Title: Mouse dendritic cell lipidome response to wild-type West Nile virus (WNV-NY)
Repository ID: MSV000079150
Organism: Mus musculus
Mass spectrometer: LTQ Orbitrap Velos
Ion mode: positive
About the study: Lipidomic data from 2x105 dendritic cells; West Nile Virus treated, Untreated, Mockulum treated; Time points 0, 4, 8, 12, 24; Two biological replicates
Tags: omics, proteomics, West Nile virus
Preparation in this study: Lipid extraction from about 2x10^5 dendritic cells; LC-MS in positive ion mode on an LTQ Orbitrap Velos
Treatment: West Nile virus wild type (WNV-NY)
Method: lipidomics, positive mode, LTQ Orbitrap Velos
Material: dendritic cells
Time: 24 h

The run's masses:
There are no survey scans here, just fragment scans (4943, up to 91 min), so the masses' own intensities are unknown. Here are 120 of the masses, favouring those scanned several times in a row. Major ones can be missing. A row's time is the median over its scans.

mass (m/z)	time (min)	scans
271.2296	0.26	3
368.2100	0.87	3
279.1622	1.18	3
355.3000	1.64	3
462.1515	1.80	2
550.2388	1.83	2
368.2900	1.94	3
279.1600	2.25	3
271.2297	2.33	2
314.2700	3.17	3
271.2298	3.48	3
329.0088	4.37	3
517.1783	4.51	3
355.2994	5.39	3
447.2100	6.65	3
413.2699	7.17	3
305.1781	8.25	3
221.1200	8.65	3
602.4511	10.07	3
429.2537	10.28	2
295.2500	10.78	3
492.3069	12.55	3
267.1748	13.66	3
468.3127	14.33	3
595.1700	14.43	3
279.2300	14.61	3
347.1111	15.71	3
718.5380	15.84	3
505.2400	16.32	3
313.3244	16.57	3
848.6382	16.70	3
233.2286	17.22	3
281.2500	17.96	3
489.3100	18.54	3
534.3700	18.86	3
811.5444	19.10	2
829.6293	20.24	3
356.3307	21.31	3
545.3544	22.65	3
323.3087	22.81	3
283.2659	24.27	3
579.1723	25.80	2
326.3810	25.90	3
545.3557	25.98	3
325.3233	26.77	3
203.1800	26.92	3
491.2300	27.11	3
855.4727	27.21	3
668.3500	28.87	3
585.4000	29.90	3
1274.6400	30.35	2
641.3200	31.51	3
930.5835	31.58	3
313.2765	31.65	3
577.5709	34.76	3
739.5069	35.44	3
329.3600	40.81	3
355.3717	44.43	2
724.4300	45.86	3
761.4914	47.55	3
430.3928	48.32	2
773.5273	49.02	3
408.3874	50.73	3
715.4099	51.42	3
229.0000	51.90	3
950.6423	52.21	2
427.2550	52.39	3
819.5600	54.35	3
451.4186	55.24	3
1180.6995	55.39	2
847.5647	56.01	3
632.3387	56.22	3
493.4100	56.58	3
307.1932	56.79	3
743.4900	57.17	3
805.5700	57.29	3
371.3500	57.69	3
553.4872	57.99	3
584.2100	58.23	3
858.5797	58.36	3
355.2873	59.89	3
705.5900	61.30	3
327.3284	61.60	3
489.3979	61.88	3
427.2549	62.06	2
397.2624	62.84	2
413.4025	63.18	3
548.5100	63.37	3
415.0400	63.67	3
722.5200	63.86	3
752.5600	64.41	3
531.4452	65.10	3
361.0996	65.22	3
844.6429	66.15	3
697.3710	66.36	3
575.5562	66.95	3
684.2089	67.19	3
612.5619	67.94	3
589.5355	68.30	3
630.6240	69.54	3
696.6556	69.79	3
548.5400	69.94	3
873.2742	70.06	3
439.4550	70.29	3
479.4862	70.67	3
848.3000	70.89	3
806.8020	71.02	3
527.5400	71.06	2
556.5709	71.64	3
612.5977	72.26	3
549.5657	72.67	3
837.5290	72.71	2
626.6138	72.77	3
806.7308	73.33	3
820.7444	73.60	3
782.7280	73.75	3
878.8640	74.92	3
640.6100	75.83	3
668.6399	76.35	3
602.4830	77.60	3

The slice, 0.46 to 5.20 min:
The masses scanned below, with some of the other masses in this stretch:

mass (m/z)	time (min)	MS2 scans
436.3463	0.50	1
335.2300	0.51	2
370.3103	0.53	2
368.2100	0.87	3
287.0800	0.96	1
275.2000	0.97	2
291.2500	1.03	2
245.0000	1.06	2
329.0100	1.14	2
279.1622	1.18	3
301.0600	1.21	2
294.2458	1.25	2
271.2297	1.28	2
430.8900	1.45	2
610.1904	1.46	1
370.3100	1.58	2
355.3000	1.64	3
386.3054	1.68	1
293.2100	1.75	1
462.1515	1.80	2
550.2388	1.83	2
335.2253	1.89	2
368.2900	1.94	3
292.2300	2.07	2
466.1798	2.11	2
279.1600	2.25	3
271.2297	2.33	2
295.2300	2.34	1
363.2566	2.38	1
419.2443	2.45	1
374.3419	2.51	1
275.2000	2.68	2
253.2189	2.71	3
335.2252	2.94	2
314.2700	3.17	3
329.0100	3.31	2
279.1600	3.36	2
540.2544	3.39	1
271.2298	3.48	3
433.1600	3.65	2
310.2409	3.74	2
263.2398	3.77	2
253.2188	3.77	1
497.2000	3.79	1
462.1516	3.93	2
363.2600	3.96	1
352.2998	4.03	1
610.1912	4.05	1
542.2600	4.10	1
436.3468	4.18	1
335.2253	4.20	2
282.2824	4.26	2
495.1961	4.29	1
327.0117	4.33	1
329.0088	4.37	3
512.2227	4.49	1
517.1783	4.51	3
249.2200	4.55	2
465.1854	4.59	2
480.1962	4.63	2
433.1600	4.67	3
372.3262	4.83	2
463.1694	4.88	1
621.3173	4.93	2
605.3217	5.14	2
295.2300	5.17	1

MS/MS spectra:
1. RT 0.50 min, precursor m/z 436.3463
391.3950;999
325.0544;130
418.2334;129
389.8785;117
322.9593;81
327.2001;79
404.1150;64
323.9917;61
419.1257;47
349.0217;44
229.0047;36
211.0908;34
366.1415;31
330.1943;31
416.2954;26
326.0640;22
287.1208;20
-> Tentative composition C26H46NO4+. Much of the strong signal is not assigned to this ion.

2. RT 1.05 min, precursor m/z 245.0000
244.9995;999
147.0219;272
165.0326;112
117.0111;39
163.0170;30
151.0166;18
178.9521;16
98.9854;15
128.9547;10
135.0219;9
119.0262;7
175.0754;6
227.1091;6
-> Likely calcium adduct ion: CaC4H12NO6Cl+.

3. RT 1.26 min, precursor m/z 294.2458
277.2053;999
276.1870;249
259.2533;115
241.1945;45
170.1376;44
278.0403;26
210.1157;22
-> Tentative composition C18H32NO2+.

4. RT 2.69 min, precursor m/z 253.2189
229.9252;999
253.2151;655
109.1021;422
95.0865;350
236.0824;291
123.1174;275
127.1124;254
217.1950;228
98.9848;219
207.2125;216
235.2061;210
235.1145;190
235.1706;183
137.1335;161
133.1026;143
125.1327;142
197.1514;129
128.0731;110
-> Losses from the precursor: CH2O2 to 207.2125. By mass alone: 137.1335 C10H17+, 127.1124 C8H15O+, 109.1021 C8H13+, 95.0865 C7H11+.

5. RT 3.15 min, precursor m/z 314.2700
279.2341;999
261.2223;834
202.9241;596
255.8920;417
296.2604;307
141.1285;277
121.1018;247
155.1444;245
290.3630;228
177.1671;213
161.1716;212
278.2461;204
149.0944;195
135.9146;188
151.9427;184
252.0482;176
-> Tentative composition C18H36NO3+.

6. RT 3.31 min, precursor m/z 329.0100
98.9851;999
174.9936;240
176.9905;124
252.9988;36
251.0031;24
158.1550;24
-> Likely inorganic or metal-containing ion. This scan alone may not settle the call.

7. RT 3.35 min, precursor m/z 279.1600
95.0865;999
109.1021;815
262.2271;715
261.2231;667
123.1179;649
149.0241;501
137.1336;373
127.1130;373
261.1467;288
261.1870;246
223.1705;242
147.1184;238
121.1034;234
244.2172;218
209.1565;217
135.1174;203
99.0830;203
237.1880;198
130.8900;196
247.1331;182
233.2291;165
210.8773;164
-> Losses from the precursor: CH4O to 247.1331. By mass alone: 147.1184 C11H15+, 137.1336 C10H17+, 135.1174 C10H15+, 127.1130 C8H15O+, 123.1179 C9H15+, 109.1021 C8H13+, 95.0865 C7H11+.

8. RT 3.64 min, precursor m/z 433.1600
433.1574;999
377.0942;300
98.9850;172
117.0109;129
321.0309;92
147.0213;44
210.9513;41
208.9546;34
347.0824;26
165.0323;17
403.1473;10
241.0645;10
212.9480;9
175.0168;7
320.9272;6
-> Tentative composition C19H31O7P2+.
Ranked candidates for C19H30O7P2 [M+H]+:
- CC(C)(C)c1ccc(OP2(=O)OCC3(COP(=O)(O)C3)CO2)c(C(C)(C)C)c1 (in silico) (0.13)
- other (0.87)
Assigned peaks:
- 98.9850 H4O4P+
- 147.0213 C5H8O3P+
- 165.0323 C5H10O4P+
- 321.0309 C11H15O7P2+ (C8H16 lost)
- 347.0824 C14H21O6P2+ (C5H10O lost)
- 377.0942 C15H23O7P2+ (C4H8 lost)
- 433.1574 C19H31O7P2+ (precursor)

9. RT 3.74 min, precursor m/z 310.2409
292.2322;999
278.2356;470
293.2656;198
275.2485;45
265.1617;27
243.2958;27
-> Composition C18H32NO3+; not identified further. This scan alone may not settle the call.

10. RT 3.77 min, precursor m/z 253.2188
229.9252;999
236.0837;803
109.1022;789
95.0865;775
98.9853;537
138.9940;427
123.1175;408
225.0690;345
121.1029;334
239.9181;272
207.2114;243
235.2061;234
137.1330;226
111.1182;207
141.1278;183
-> Tentative composition C16H29O2+.

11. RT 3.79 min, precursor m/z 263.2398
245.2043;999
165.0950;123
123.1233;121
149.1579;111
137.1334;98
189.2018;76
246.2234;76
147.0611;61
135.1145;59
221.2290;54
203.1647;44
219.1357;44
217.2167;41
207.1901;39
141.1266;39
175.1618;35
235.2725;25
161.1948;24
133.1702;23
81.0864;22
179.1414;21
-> Composition C18H31O+; not identified further. This scan alone may not settle the call. Much of the strong signal is not assigned to this ion.

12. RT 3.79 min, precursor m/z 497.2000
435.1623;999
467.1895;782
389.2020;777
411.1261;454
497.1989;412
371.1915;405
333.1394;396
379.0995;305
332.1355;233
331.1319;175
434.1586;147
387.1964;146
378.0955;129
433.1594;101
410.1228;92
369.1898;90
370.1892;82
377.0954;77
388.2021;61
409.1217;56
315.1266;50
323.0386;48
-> Losses from the precursor: CH2O to 467.1895. Formula candidates: C23H33N2O8S+, score 0.17.

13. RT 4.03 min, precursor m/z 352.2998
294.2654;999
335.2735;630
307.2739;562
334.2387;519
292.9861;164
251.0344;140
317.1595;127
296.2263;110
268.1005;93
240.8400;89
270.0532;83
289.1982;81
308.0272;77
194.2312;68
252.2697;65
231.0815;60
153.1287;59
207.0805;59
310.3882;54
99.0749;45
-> Losses from the precursor: NH3 to 335.2735.

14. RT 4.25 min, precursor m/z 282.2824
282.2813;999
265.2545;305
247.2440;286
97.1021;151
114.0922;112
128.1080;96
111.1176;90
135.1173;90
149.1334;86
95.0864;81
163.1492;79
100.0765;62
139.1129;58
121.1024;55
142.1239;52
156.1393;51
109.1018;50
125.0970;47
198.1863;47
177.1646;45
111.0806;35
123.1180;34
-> A weak lead: FA 18:1 amide, C18H35NO, [M+H]+.
Assigned peaks:
- 95.0864 C7H11+ (C11H25NO lost)
- 97.1021 C7H13+ (C11H23NO lost)
- 100.0765 C5H10NO+ (C13H26 lost)
- 109.1018 C8H13+ (C10H23NO lost)
- 111.0806 C7H11O+ (C11H25N lost)
- 111.1176 C8H15+ (C10H21NO lost)
- 114.0922 C6H12NO+ (C12H24 lost)
- 121.1024 C9H13+
- 123.1180 C9H15+ (C9H21NO lost)
- 125.0970 C8H13O+ (C10H23N lost)
- 128.1080 C7H14NO+ (C11H22 lost)
- 135.1173 C10H15+
- 139.1129 C9H15O+ (C9H21N lost)
- 142.1239 C8H16NO+ (C10H20 lost)
- 149.1334 C11H17+
- 156.1393 C9H18NO+ (C9H18 lost)
- 198.1863 C12H24NO+ (C6H12 lost)
- 247.2440 C18H31+ (H2O + NH3 lost)
- 265.2545 C18H33O+ (NH3 lost)
- 282.2813 C18H36NO+ (precursor)

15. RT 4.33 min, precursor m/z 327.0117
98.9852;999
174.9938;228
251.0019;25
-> Tentative composition C9H19Cl3O4P+.

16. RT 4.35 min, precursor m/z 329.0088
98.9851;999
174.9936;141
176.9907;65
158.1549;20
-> Tentative composition C9H19Cl3O4P+. What was isolated is the M+2 isotope of that ion.

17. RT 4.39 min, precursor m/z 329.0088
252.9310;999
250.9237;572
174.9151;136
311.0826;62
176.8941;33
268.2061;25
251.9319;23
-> Likely inorganic or metal-containing ion.

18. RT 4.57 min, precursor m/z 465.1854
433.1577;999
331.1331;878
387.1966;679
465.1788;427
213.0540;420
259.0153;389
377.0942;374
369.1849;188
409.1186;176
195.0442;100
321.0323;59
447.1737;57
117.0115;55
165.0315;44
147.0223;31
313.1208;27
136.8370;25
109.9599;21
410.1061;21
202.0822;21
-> Tentative composition C20H35O8P2+.

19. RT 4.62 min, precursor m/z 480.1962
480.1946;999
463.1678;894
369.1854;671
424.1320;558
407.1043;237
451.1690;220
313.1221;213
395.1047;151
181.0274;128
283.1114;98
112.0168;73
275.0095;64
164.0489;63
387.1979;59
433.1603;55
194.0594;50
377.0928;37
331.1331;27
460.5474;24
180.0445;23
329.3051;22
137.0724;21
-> Losses from the precursor: C4H8 to 424.1320.

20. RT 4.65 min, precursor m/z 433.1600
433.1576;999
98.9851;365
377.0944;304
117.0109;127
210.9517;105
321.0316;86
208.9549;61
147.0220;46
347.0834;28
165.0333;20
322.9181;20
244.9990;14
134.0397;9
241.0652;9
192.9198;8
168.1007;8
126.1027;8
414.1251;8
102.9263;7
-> Tentative composition C19H31O7P2+.
Ranked candidates for C19H30O7P2 [M+H]+:
- CC(C)(C)c1ccc(OP2(=O)OCC3(COP(=O)(O)C3)CO2)c(C(C)(C)C)c1 (in silico) (0.13)
- other (0.87)
Assigned peaks:
- 98.9851 H4O4P+
- 147.0220 C5H8O3P+
- 165.0333 C5H10O4P+
- 321.0316 C11H15O7P2+ (C8H16 lost)
- 347.0834 C14H21O6P2+ (C5H10O lost)
- 377.0944 C15H23O7P2+ (C4H8 lost)
- 433.1576 C19H31O7P2+ (precursor)

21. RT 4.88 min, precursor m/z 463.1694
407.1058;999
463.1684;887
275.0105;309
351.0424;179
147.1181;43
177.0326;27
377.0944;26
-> Losses from the precursor: C4H8 to 407.1058. Formula candidates: C20H33O8P2+, score 0.15.

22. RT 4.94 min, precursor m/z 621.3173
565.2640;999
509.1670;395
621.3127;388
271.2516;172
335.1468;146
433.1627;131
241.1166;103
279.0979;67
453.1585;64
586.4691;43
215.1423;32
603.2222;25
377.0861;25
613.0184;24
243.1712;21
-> Composition C33H51O7P2+; not identified further. This scan alone may not settle the call.

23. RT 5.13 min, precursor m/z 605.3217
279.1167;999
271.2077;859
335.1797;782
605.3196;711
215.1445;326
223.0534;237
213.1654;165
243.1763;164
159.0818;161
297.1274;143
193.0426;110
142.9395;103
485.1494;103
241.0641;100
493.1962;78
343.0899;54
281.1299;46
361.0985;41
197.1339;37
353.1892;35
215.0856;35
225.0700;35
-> [M+H]+ of C33H50O6P2; probably Bis (2,4-di-tert-butylphenyl) pentaerythritol diphosphite, CC(C)(C)c1ccc(OP2OCC3(CO2)COP(Oc2ccc(C(C)(C)C)cc2C(C)(C)C)OC3)c(C(C)(C)C)c1 or a near isomer. Class: Benzene and substituted derivatives.
Ranked candidates for C33H50O6P2 [M+H]+:
- Bis (2,4-di-tert-butylphenyl) pentaerythritol diphosphite, CC(C)(C)c1ccc(OP2OCC3(CO2)COP(Oc2ccc(C(C)(C)C)cc2C(C)(C)C)OC3)c(C(C)(C)C)c1 (0.38)
- other (0.62)
Assigned peaks:
- 159.0818 C11H11O+
- 213.1654 C16H21+
- 215.1445 C15H19O+
- 223.0534 C11H12O3P+
- 243.1763 C17H23O+
- 271.2077 C19H27O+
- 279.1167 C15H20O3P+
- 335.1797 C19H28O3P+
- 343.0899 C15H21O5P2+
- 361.0985 C15H23O6P2+
- 493.1962 C25H35O6P2+ (C8H16 lost)
- 605.3196 C33H51O6P2+ (precursor)

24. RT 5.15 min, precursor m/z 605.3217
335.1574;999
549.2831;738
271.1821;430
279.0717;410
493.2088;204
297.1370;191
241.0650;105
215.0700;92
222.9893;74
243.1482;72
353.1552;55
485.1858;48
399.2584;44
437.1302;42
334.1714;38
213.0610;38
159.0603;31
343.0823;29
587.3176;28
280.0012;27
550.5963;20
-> Composition C33H51O6P2+; not identified further. This scan alone may not settle the call.

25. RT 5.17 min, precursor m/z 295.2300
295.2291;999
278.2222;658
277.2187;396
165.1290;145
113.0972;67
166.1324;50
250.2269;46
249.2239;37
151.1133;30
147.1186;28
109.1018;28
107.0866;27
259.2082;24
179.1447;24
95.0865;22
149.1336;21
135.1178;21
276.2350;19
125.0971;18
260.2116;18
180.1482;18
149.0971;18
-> Likely formula C18H30O3 ([M+H]+, ion C18H31O3+).

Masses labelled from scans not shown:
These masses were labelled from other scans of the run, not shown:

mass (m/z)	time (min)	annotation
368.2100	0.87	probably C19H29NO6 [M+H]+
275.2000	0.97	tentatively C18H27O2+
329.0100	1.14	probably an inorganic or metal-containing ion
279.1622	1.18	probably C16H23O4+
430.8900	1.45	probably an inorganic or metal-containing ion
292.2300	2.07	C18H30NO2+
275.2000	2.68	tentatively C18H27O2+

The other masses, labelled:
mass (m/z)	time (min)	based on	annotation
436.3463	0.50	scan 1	tentatively C26H46NO4+ (the spectrum may be mixed)
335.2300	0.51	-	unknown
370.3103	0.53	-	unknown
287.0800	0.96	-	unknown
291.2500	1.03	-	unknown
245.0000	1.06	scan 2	probably a calcium adduct ion
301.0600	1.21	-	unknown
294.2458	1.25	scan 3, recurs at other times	tentatively C18H32NO2+ (perhaps background, or a peak's tail)
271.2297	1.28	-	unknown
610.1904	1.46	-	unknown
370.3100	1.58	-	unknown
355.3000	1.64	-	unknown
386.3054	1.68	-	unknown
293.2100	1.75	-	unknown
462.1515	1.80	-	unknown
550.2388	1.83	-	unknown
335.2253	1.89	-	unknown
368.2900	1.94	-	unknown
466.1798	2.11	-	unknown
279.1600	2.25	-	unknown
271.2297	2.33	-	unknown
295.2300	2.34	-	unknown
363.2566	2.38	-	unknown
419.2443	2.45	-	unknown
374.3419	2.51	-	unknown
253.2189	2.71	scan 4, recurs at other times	unknown (perhaps background, or a peak's tail)
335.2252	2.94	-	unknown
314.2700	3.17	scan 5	tentatively C18H36NO3+
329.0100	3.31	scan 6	probably an inorganic or metal-containing ion
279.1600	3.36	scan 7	unknown
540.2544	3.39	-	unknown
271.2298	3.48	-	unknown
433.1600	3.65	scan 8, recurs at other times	tentatively C19H31O7P2+ (perhaps background, or a peak's tail)
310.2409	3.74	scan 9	probably C18H32NO3+
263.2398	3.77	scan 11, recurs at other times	probably C18H31O+ (the spectrum may be mixed) (perhaps background, or a peak's tail)
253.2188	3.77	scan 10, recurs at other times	tentatively C16H29O2+ (perhaps background, or a peak's tail)
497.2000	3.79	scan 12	unknown
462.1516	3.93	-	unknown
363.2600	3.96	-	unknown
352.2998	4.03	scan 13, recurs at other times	unknown (perhaps background, or a peak's tail)
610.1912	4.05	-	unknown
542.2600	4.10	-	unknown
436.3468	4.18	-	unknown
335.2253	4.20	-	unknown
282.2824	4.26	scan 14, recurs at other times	tentatively FA 18:1 amide, C18H35NO [M+H]+, usually a lab contaminant (perhaps background, or a peak's tail)
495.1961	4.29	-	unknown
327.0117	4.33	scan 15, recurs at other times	tentatively C9H19Cl3O4P+ (perhaps background, or a peak's tail)
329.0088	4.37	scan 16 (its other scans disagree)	perhaps an isotope peak of C9H19Cl3O4P+
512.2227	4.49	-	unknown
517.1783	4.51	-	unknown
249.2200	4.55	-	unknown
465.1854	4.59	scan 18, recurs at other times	tentatively C20H35O8P2+ (perhaps background, or a peak's tail)
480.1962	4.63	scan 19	unknown
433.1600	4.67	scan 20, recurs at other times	tentatively C19H31O7P2+ (perhaps background, or a peak's tail)
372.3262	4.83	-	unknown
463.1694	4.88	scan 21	unknown
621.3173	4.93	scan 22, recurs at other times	probably C33H51O7P2+ (perhaps background, or a peak's tail)
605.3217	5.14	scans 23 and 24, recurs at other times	likely Bis (2,4-di-tert-butylphenyl) pentaerythritol diphosphite or an isomer, C33H50O6P2 [M+H]+, usually a lab contaminant (perhaps background, or a peak's tail)
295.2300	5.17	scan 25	probably C18H30O3 [M+H]+